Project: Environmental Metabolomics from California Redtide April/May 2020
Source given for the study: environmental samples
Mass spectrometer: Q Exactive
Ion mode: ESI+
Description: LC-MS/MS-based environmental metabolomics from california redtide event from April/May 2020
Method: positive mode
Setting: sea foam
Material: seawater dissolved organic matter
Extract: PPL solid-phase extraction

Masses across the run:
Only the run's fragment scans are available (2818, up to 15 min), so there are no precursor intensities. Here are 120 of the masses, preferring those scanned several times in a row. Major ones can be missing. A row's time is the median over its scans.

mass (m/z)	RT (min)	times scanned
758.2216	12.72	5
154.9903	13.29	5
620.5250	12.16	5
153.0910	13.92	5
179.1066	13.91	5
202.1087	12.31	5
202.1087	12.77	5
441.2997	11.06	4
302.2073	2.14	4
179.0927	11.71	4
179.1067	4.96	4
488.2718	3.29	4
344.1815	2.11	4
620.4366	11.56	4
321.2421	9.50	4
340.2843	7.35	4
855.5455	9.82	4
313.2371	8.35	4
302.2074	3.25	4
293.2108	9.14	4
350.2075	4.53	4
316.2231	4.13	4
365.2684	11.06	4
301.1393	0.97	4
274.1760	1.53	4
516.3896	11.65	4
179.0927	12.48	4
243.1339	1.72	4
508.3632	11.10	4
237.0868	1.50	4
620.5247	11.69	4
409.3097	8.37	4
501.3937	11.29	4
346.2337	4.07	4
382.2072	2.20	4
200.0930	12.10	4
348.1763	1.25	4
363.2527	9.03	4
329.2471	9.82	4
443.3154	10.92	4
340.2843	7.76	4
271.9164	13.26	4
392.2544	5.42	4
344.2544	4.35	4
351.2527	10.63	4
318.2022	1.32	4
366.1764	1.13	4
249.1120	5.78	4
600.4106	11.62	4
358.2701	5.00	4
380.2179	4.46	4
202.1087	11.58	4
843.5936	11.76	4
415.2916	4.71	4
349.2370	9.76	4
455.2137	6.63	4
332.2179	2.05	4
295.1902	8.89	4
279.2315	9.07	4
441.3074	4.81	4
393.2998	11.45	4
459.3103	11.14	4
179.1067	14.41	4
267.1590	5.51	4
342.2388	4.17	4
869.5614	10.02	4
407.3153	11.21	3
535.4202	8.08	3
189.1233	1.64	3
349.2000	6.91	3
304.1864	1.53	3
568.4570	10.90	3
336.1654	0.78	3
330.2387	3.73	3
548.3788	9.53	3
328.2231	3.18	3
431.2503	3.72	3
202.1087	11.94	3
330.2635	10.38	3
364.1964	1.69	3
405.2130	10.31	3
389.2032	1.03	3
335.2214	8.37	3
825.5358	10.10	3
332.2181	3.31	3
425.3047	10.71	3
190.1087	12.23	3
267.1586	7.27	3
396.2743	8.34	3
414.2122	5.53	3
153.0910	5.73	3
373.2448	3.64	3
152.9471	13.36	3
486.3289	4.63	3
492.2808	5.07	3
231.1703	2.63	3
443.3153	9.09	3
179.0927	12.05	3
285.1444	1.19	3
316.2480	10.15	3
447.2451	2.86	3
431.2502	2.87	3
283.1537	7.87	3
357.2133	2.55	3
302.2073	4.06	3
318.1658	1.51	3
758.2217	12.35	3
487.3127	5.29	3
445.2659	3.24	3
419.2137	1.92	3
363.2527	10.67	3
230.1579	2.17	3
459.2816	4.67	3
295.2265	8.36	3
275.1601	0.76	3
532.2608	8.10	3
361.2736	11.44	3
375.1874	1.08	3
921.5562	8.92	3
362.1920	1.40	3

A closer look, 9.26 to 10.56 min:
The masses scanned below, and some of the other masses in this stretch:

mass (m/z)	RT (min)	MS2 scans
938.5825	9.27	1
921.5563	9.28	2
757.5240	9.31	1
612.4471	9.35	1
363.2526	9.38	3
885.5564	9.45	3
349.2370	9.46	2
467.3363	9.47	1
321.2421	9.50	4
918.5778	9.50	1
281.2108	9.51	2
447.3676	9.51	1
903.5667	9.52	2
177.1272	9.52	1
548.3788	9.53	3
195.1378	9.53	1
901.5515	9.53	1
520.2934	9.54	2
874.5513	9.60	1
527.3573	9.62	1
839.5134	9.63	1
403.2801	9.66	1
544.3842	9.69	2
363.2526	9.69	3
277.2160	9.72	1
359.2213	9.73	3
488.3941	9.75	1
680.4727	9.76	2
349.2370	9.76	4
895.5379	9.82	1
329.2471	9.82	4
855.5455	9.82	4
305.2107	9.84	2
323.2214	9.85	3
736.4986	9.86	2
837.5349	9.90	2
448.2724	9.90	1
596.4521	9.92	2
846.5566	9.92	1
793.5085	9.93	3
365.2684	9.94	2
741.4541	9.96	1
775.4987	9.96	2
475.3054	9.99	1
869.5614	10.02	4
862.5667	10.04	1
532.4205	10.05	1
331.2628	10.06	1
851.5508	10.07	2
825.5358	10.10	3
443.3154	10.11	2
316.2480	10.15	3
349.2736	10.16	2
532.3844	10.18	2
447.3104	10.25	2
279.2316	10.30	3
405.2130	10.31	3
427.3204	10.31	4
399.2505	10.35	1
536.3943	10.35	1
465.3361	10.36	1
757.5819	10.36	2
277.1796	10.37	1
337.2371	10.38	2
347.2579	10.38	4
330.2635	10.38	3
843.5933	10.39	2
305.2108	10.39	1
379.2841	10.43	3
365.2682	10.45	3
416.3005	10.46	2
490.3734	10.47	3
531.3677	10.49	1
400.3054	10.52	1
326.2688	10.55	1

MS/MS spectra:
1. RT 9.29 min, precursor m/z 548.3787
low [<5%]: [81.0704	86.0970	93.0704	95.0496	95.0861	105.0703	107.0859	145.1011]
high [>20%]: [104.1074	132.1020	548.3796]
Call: Level 4: C28H53NO9 | [M+H]+.
Peak assignments: 104.1074: C5H14NO+; 132.1020: C6H14NO2+; 548.3796: C28H54NO9+ (precursor)

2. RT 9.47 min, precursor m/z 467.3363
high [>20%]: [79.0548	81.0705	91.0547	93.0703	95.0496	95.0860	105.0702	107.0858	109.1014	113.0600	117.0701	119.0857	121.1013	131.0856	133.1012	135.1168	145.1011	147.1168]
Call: Best ion formula, uncertain: C27H47O6+. Another ion of the same compound would help confirm this. (p = 0.90).
Peak assignments: 79.0548: C6H7+; 81.0705: C6H9+; 91.0547: C7H7+; 93.0703: C7H9+; 95.0496: C6H7O+; 95.0860: C7H11+; 105.0702: C8H9+; 107.0858: C8H11+; 109.1014: C8H13+; 113.0600: C6H9O2+; 117.0701: C9H9+; 119.0857: C9H11+; 135.1168: C10H15+; 147.1168: C11H15+

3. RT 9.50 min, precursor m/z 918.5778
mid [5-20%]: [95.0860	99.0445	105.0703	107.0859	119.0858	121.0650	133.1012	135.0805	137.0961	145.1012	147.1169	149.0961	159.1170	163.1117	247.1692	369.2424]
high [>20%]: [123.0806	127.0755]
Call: Ion C47H84NO16+, likely [M+NH4]+ of C47H80O16; structure open. (p = 0.99).
Peak assignments: 95.0860: C7H11+; 99.0445: C5H7O2+; 105.0703: C8H9+; 107.0859: C8H11+; 119.0858: C9H11+; 121.0650: C8H9O+; 127.0755: C7H11O2+; 135.0805: C9H11O+; 137.0961: C9H13O+; 147.1169: C11H15+; 149.0961: C10H13O+; 159.1170: C12H15+; 163.1117: C11H15O+; 247.1692: C16H23O2+; 369.2424: C24H33O3+

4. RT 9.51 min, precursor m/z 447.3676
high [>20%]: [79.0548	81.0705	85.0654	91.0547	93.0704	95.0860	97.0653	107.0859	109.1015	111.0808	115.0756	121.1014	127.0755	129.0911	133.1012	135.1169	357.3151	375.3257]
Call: Ion C25H51O6+, likely [M+H]+ of C25H50O6; structure open. (p = 0.92).
Peak assignments: 79.0548: C6H7+; 81.0705: C6H9+; 85.0654: C5H9O+; 91.0547: C7H7+; 93.0704: C7H9+; 95.0860: C7H11+; 97.0653: C6H9O+; 107.0859: C8H11+; 109.1015: C8H13+; 111.0808: C7H11O+; 115.0756: C6H11O2+; 127.0755: C7H11O2+; 129.0911: C7H13O2+; 135.1169: C10H15+; 357.3151: C25H41O+; 375.3257: C25H43O2+

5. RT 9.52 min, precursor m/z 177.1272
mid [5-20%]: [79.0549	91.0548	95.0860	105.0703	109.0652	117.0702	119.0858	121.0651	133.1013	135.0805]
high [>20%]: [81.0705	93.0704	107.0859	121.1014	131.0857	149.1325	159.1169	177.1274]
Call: Composition C12H17O+; not identified further. (p = 1.00).
Peak assignments: 79.0549: C6H7+; 81.0705: C6H9+; 91.0548: C7H7+; 93.0704: C7H9+; 95.0860: C7H11+; 105.0703: C8H9+; 107.0859: C8H11+; 109.0652: C7H9O+; 117.0702: C9H9+; 119.0858: C9H11+; 121.0651: C8H9O+; 135.0805: C9H11O+; 149.1325: C11H17+; 159.1169: C12H15+; 177.1274: C12H17O+ (precursor)

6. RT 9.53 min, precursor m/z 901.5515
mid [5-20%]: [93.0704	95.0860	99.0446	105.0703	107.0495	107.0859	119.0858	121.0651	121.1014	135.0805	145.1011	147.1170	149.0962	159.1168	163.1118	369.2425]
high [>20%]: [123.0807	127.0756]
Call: Appears at about the same time as scan 3, and the two masses fit one molecule, C47H80O16, as [M+NH4]+ there and [M+H]+ here. So this ion is probably C47H81O16+.
Peak assignments: 93.0704: C7H9+; 95.0860: C7H11+; 99.0446: C5H7O2+; 105.0703: C8H9+; 107.0495: C7H7O+; 107.0859: C8H11+; 119.0858: C9H11+; 121.0651: C8H9O+; 127.0756: C7H11O2+; 135.0805: C9H11O+; 147.1170: C11H15+; 149.0962: C10H13O+; 159.1168: C12H15+; 163.1118: C11H15O+; 369.2425: C24H33O3+

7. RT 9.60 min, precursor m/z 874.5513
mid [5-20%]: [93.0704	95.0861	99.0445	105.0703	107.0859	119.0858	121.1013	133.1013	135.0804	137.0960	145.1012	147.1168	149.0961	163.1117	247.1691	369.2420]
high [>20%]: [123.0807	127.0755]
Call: Ion C45H80NO15+, likely [M+NH4]+ of C45H76O15; structure open. (p = 0.97).
Peak assignments: 93.0704: C7H9+; 95.0861: C7H11+; 99.0445: C5H7O2+; 105.0703: C8H9+; 107.0859: C8H11+; 119.0858: C9H11+; 127.0755: C7H11O2+; 135.0804: C9H11O+; 137.0960: C9H13O+; 147.1168: C11H15+; 149.0961: C10H13O+; 163.1117: C11H15O+; 247.1691: C16H23O2+; 369.2420: C24H33O3+

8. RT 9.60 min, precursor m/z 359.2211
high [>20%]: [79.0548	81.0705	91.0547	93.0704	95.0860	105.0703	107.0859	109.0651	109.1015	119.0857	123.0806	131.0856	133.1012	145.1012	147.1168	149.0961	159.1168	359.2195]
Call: Tentative: Canrenoic acid (C22H30O4, [M+H]+), CC12CCC(=O)C=C1C=CC1C2CCC2(C)C1CCC2(O)CCC(=O)O, or a close isomer.
Peak assignments: 79.0548: C6H7+; 81.0705: C6H9+; 91.0547: C7H7+; 93.0704: C7H9+; 95.0860: C7H11+; 105.0703: C8H9+; 107.0859: C8H11+; 109.0651: C7H9O+; 119.0857: C9H11+; 147.1168: C11H15+; 149.0961: C10H13O+; 159.1168: C12H15+; 359.2195: C22H31O4+ (precursor)

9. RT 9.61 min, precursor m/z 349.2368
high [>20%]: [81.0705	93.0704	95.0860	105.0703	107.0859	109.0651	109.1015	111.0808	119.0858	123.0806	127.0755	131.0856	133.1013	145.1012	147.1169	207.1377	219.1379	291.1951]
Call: Composition C21H33O4+; not identified further. (p = 1.00).
Peak assignments: 81.0705: C6H9+; 93.0704: C7H9+; 95.0860: C7H11+; 105.0703: C8H9+; 107.0859: C8H11+; 109.0651: C7H9O+; 109.1015: C8H13+; 111.0808: C7H11O+; 119.0858: C9H11+; 127.0755: C7H11O2+; 147.1169: C11H15+; 207.1377: C13H19O2+; 219.1379: C14H19O2+; 291.1951: C18H27O3+

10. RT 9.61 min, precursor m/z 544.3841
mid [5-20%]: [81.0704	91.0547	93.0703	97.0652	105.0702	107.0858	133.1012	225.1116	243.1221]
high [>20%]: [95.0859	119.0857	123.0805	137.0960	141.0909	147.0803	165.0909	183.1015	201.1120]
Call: Ion C29H54NO8+, likely [M+NH4]+ of C29H50O8; structure open. (p = 0.91).
Peak assignments: 81.0704: C6H9+; 91.0547: C7H7+; 93.0703: C7H9+; 95.0859: C7H11+; 97.0652: C6H9O+; 105.0702: C8H9+; 107.0858: C8H11+; 119.0857: C9H11+; 137.0960: C9H13O+; 141.0909: C8H13O2+; 147.0803: C10H11O+; 165.0909: C10H13O2+; 183.1015: C10H15O3+; 201.1120: C10H17O4+; 225.1116: C12H17O4+; 243.1221: C12H19O5+

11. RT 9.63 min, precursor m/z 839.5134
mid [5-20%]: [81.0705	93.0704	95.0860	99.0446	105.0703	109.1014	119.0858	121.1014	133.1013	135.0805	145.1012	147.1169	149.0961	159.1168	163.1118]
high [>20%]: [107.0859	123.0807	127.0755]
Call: Appears at about the same time as scan 7, and the two masses fit one molecule, C45H76O15, as [M+NH4]+ there and [M+H-H2O]+ here. The ion is then C45H75O14+.
Peak assignments: 81.0705: C6H9+; 93.0704: C7H9+; 95.0860: C7H11+; 99.0446: C5H7O2+; 105.0703: C8H9+; 107.0859: C8H11+; 109.1014: C8H13+; 119.0858: C9H11+; 127.0755: C7H11O2+; 135.0805: C9H11O+; 147.1169: C11H15+; 149.0961: C10H13O+; 159.1168: C12H15+; 163.1118: C11H15O+

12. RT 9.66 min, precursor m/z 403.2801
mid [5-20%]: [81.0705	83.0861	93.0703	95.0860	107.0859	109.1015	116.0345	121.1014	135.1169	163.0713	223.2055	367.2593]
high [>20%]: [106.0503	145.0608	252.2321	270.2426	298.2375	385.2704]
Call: Ion C20H39N2O6+, likely [M+H]+ of C20H38N2O6; structure open. (p = 0.98).
Chance of each structure for C20H38N2O6 [M+H]+: CCCCCCCCCCCCC(O)CC(=O)NCC(=O)NC(CO)C(=O)O (in silico) 0.06; CC(C)CCCCCCCCCC(O)CC(=O)NCC(=O)NC(CO)C(=O)O (in silico) 0.05; something else 0.89
Peak assignments: 81.0705: C6H9+; 83.0861: C6H11+; 93.0703: C7H9+; 95.0860: C7H11+; 106.0503: C3H8NO3+; 107.0859: C8H11+; 109.1015: C8H13+; 116.0345: C4H6NO3+; 135.1169: C10H15+; 145.0608: C5H9N2O3+; 163.0713: C5H11N2O4+; 223.2055: C15H27O+; 252.2321: C16H30NO+; 270.2426: C16H32NO2+; 298.2375: C17H32NO3+; 367.2593: C20H35N2O4+; 385.2704: C20H37N2O5+

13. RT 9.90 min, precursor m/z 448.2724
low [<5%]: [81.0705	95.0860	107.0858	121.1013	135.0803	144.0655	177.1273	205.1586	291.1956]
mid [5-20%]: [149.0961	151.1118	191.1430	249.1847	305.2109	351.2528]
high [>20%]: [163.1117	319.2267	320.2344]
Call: Formula candidates: C22H42NO6S+ 0.85; C25H39ClN3O2+ 0.09. If right, neutral C22H41NO6S, [M+H]+. If C22H42NO6S+: fragment formulas: 351.2528 C21H35O4+, 319.2267 C20H31O3+, 305.2109 C19H29O3+, 249.1847 C16H25O2+, 191.1430 C13H19O+, 177.1273 C12H17O+, 163.1117 C11H15O+, 151.1118 C10H15O+, 149.0961 C10H13O+. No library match.

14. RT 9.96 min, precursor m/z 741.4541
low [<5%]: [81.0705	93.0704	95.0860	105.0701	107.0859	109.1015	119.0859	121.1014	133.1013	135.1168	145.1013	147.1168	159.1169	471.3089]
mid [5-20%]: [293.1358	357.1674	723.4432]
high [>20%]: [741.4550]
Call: Losses from the precursor: H2O to 723.4432. Formula candidates: C41H66NaO10+ 0.83. If right, neutral C41H66O10, [M+Na]+. If C41H66NaO10+: assigned ions: 723.4432 C41H64NaO9+, 471.3089 C27H44NaO5+, 357.1674 C19H26NaO5+, 293.1358 C14H22NaO5+, 159.1169 C12H15+, 147.1168 C11H15+, 135.1168 C10H15+, 119.0859 C9H11+, 109.1015 C8H13+, 107.0859 C8H11+, 105.0701 C8H9+, 95.0860 C7H11+, 93.0704 C7H9+, 81.0705 C6H9+. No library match.

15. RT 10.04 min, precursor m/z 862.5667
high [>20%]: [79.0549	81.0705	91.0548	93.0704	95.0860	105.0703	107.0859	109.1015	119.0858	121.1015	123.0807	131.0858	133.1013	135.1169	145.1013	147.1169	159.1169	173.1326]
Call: Ion C48H80NO12+, likely [M+NH4]+ of C48H76O12; structure open. (p = 0.74).
Chance of each structure for C48H76O12 [M+NH4]+: Halstoctacosanolide A, CCC(O)C(C)C(O)CC(O)C(O)C=C(C)CC(C)C1CC(O)C(C)C=CC=CCC(C)C(=O)CC2CCC(C)C(O)(CC=C(C)C=C(C)C(O)C(=O)C=C(C)C(=O)O1)O2 0.10; something else 0.90
Peak assignments: 79.0549: C6H7+; 81.0705: C6H9+; 91.0548: C7H7+; 93.0704: C7H9+; 95.0860: C7H11+; 105.0703: C8H9+; 107.0859: C8H11+; 109.1015: C8H13+; 119.0858: C9H11+; 135.1169: C10H15+; 147.1169: C11H15+; 159.1169: C12H15+; 173.1326: C13H17+

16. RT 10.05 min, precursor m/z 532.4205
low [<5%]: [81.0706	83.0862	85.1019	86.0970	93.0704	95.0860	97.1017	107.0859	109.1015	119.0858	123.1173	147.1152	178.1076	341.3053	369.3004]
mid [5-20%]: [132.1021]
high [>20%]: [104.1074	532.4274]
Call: Formula candidates: C29H58NO7+ 0.80. If C29H58NO7+: fragment formulas: 369.3004 C22H41O4+, 341.3053 C21H41O3+, 178.1076 C7H16NO4+, 109.1015 C8H13+, 95.0860 C7H11+, 81.0706 C6H9+. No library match.

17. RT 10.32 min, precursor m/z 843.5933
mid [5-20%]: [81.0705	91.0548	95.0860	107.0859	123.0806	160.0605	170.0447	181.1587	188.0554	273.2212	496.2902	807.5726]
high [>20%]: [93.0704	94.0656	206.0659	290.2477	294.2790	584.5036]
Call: Losses from the precursor: 2 H2O to 807.5726. Low-mass fragments fit 160.0605 C6H10NO4+, 107.0859 C8H11+, 95.0860 C7H11+, 94.0656 C6H8N+, 93.0704 C7H9+, 91.0548 C7H7+, 81.0705 C6H9+. No formula scored well. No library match.

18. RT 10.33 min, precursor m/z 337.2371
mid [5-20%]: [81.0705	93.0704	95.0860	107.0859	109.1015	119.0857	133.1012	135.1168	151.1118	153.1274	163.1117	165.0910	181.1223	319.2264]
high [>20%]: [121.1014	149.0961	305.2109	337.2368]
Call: Composition C20H33O4+; not identified further. (p = 1.00).
Peak assignments: 81.0705: C6H9+; 93.0704: C7H9+; 95.0860: C7H11+; 107.0859: C8H11+; 109.1015: C8H13+; 119.0857: C9H11+; 135.1168: C10H15+; 149.0961: C10H13O+; 151.1118: C10H15O+; 153.1274: C10H17O+; 163.1117: C11H15O+; 165.0910: C10H13O2+; 181.1223: C11H17O2+; 305.2109: C19H29O3+; 319.2264: C20H31O3+; 337.2368: C20H33O4+ (precursor)

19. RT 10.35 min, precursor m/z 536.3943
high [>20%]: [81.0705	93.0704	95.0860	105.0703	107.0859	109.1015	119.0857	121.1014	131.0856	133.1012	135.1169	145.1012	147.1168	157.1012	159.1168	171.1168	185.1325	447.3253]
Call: Composition C31H54NO6+; not identified further. (p = 0.96).
Peak assignments: 81.0705: C6H9+; 93.0704: C7H9+; 95.0860: C7H11+; 105.0703: C8H9+; 107.0859: C8H11+; 109.1015: C8H13+; 119.0857: C9H11+; 135.1169: C10H15+; 147.1168: C11H15+; 157.1012: C12H13+; 159.1168: C12H15+; 171.1168: C13H15+; 185.1325: C14H17+; 447.3253: C31H43O2+

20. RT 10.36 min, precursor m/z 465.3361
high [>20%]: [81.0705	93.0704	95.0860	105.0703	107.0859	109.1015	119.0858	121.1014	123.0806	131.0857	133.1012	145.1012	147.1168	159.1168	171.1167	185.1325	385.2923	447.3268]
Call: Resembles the [M+H-H2O]+ spectrum of enoxolone (CC1(C(=O)O)CCC2(C)CCC3(C)C(=CC(=O)C4C5(C)CCC(O)C(C)(C)C5CCC43C)C2C1, m/z 453.3363); the precursor differs by +C. (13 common, 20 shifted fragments) Ion formula C31H45O3+. The link is tentative.
Peak assignments: 81.0705: C6H9+; 93.0704: C7H9+; 95.0860: C7H11+; 105.0703: C8H9+; 107.0859: C8H11+; 109.1015: C8H13+; 119.0858: C9H11+; 147.1168: C11H15+; 159.1168: C12H15+; 171.1167: C13H15+; 185.1325: C14H17+; 447.3268: C31H43O2+

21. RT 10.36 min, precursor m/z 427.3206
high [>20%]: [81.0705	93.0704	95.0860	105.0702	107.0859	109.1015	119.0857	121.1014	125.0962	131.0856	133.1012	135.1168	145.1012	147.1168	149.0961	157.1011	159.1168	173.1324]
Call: Composition C28H43O3+; not identified further. (p = 1.00).
Peak assignments: 81.0705: C6H9+; 93.0704: C7H9+; 95.0860: C7H11+; 105.0702: C8H9+; 107.0859: C8H11+; 109.1015: C8H13+; 119.0857: C9H11+; 125.0962: C8H13O+; 135.1168: C10H15+; 147.1168: C11H15+; 149.0961: C10H13O+; 157.1011: C12H13+; 159.1168: C12H15+; 173.1324: C13H17+

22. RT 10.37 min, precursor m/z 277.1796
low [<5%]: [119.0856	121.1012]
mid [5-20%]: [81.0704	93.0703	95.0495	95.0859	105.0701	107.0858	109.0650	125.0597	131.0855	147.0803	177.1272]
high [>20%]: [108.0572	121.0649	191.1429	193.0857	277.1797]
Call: Composition C17H25O3+; not identified further. (p = 0.99).
Peak assignments: 81.0704: C6H9+; 93.0703: C7H9+; 95.0495: C6H7O+; 95.0859: C7H11+; 105.0701: C8H9+; 107.0858: C8H11+; 108.0572: C7H8O+•; 109.0650: C7H9O+; 119.0856: C9H11+; 121.0649: C8H9O+; 125.0597: C7H9O2+; 147.0803: C10H11O+; 177.1272: C12H17O+; 191.1429: C13H19O+; 193.0857: C11H13O3+; 277.1797: C17H25O3+ (precursor)

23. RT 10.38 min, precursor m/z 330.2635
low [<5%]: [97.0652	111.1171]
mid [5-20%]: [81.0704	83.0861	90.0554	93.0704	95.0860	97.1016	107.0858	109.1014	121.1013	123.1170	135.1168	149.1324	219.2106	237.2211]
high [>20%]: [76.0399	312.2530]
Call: Neutral formula C18H35NO4 ([M+H]+); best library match 3-hydroxyhexadecanoyl glycine, SMILES CCCCCCCCCCCCCC(O)CC(=O)NCC(=O)O. Chain isomers are possible.
Peak assignments: 76.0399: C2H6NO2+; 81.0704: C6H9+; 83.0861: C6H11+; 93.0704: C7H9+; 95.0860: C7H11+; 97.0652: C6H9O+; 97.1016: C7H13+; 107.0858: C8H11+; 109.1014: C8H13+; 111.1171: C8H15+; 123.1170: C9H15+; 135.1168: C10H15+; 149.1324: C11H17+; 219.2106: C16H27+; 237.2211: C16H29O+; 312.2530: C18H34NO3+

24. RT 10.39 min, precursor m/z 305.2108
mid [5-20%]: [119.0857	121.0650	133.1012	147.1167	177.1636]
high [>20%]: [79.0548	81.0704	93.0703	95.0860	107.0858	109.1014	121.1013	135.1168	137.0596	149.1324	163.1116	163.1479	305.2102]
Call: Composition C19H29O3+; not identified further. (p = 0.99).
Peak assignments: 79.0548: C6H7+; 81.0704: C6H9+; 93.0703: C7H9+; 95.0860: C7H11+; 107.0858: C8H11+; 109.1014: C8H13+; 119.0857: C9H11+; 121.0650: C8H9O+; 135.1168: C10H15+; 137.0596: C8H9O2+; 147.1167: C11H15+; 149.1324: C11H17+; 163.1116: C11H15O+; 163.1479: C12H19+; 177.1636: C13H21+; 305.2102: C19H29O3+ (precursor)

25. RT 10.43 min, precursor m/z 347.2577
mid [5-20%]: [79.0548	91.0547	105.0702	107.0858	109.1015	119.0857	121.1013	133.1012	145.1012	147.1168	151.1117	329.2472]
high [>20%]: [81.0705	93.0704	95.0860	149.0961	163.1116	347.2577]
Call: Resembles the [M+H]+ spectrum of FA 18:4;O (m/z 293.2111); the precursor differs by +C4H6. (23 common, 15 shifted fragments) That gives C22H34O3 ([M+H]+). The link is tentative.
Peak assignments: 79.0548: C6H7+; 81.0705: C6H9+; 91.0547: C7H7+; 93.0704: C7H9+; 95.0860: C7H11+; 105.0702: C8H9+; 107.0858: C8H11+; 109.1015: C8H13+; 119.0857: C9H11+; 147.1168: C11H15+; 149.0961: C10H13O+; 151.1117: C10H15O+; 163.1116: C11H15O+; 329.2472: C22H33O2+; 347.2577: C22H35O3+ (precursor)

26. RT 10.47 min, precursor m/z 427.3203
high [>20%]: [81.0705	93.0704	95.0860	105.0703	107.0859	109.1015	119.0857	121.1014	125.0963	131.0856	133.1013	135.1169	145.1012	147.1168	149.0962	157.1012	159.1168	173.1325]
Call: Composition C28H43O3+; not identified further. (p = 1.00).
Peak assignments: 81.0705: C6H9+; 93.0704: C7H9+; 95.0860: C7H11+; 105.0703: C8H9+; 107.0859: C8H11+; 109.1015: C8H13+; 119.0857: C9H11+; 125.0963: C8H13O+; 135.1169: C10H15+; 147.1168: C11H15+; 149.0962: C10H13O+; 157.1012: C12H13+; 159.1168: C12H15+; 173.1325: C13H17+

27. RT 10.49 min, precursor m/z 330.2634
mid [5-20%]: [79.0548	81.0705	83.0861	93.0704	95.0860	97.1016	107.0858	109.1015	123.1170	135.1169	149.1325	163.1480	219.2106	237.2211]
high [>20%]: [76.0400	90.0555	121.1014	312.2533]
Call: Tentative: 3-hydroxyhexadecanoyl glycine (C18H35NO4, [M+H]+), CCCCCCCCCCCCCC(O)CC(=O)NCC(=O)O, or a close isomer. Branching and double-bond position are not determined by this spectrum.
Peak assignments: 76.0400: C2H6NO2+; 79.0548: C6H7+; 81.0705: C6H9+; 83.0861: C6H11+; 93.0704: C7H9+; 95.0860: C7H11+; 97.1016: C7H13+; 107.0858: C8H11+; 109.1015: C8H13+; 123.1170: C9H15+; 135.1169: C10H15+; 149.1325: C11H17+; 163.1480: C12H19+; 219.2106: C16H27+; 237.2211: C16H29O+; 312.2533: C18H34NO3+

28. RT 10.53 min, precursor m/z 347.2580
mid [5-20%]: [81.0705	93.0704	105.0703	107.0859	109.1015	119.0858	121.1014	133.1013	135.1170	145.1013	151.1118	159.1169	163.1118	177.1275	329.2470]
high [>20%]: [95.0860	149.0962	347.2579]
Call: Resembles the [M+H]+ spectrum of FA 18:4;O (m/z 293.2111); the precursor differs by +C4H6. (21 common, 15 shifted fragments) Likely C22H34O3, observed as [M+H]+. The scaffold is a hypothesis.
Peak assignments: 81.0705: C6H9+; 93.0704: C7H9+; 95.0860: C7H11+; 105.0703: C8H9+; 107.0859: C8H11+; 109.1015: C8H13+; 119.0858: C9H11+; 135.1170: C10H15+; 149.0962: C10H13O+; 151.1118: C10H15O+; 159.1169: C12H15+; 163.1118: C11H15O+; 177.1275: C12H17O+; 329.2470: C22H33O2+; 347.2579: C22H35O3+ (precursor)

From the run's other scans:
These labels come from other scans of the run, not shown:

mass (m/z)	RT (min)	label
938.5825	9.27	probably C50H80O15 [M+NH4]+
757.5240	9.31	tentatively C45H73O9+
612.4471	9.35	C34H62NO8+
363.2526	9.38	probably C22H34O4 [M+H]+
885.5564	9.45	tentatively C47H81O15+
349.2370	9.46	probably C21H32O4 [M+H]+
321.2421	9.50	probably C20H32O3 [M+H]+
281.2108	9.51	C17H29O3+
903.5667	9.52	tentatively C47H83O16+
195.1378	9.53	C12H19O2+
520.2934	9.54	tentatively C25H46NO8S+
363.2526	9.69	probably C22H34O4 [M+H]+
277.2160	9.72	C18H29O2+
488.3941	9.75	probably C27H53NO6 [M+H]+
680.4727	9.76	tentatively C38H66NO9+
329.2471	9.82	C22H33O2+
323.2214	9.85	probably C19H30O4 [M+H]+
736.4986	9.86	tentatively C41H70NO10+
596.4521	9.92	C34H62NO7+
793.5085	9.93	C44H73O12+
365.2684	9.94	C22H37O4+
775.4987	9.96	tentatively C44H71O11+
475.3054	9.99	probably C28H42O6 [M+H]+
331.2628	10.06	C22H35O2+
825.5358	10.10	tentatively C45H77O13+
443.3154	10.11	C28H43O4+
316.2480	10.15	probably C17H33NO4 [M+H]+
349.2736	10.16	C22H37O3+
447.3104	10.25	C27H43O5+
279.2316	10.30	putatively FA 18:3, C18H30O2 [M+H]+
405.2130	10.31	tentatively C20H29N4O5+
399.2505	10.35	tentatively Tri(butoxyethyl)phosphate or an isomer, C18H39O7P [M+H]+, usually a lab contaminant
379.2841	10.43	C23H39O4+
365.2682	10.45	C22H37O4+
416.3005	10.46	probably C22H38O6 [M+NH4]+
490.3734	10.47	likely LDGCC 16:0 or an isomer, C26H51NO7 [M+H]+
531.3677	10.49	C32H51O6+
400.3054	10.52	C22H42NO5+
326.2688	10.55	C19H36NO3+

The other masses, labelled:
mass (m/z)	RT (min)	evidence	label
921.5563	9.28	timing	probably [M+H]+ of the molecule that gives 938.5825 (C50H80O15)
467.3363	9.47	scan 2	tentatively C27H47O6+
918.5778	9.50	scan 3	probably C47H80O16 [M+NH4]+
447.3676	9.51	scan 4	probably C25H50O6 [M+H]+
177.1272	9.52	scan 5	C12H17O+
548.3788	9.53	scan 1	probably C28H53NO9 [M+H]+
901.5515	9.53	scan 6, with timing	probably [M+H]+ of the molecule that gives 918.5778 (C47H80O16)
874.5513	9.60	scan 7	probably C45H76O15 [M+NH4]+
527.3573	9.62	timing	probably [M+H]+ of the molecule that gives 544.3842 (C29H50O8)
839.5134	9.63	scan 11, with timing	probably [M+H-H2O]+ of the molecule that gives 874.5513 (C45H76O15)
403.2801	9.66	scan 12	probably C20H38N2O6 [M+H]+
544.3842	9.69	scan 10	probably C29H50O8 [M+NH4]+
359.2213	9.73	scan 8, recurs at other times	tentatively Canrenoic acid or an isomer, C22H30O4 [M+H]+ (perhaps background, or a peak's tail)
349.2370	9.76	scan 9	C21H33O4+
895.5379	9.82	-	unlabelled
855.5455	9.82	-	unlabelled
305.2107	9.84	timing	probably [M+H-H2O]+ of the molecule that gives 323.2214 (C19H30O4)
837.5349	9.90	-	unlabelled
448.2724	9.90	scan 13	unlabelled
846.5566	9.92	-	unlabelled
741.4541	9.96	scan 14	unlabelled
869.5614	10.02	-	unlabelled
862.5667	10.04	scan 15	probably C48H76O12 [M+NH4]+
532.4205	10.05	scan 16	unlabelled
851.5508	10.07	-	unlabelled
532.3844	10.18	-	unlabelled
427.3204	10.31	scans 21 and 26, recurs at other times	C28H43O3+ (perhaps background, or a peak's tail)
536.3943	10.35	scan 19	C31H54NO6+
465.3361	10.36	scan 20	C31H45O3+
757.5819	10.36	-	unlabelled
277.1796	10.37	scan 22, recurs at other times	C17H25O3+ (perhaps background, or a peak's tail)
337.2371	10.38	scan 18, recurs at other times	C20H33O4+ (perhaps background, or a peak's tail)
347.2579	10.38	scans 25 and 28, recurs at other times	probably C22H34O3 [M+H]+ (perhaps background, or a peak's tail)
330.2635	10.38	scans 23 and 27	putatively 3-hydroxyhexadecanoyl glycine or an isomer, C18H35NO4 [M+H]+
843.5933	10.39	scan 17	unlabelled
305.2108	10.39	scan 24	C19H29O3+

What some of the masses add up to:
- At 9.27 min, 2 masses probably come from one molecule, C50H80O15: 938.5825 [M+NH4]+ and 921.5563 [M+H]+.
- At 9.50 min, 2 masses probably come from one molecule, C47H80O16: 918.5778 [M+NH4]+ and 901.5515 [M+H]+.
- At 9.60 min, 2 masses probably come from one molecule, C45H76O15: 874.5513 [M+NH4]+ and 839.5134 [M+H-H2O]+.
- At 9.69 min, 2 masses probably come from one molecule, C29H50O8: 544.3842 [M+NH4]+ and 527.3573 [M+H]+.
- At 9.85 min, 2 masses probably come from one molecule, C19H30O4: 323.2214 [M+H]+ and 305.2107 [M+H-H2O]+.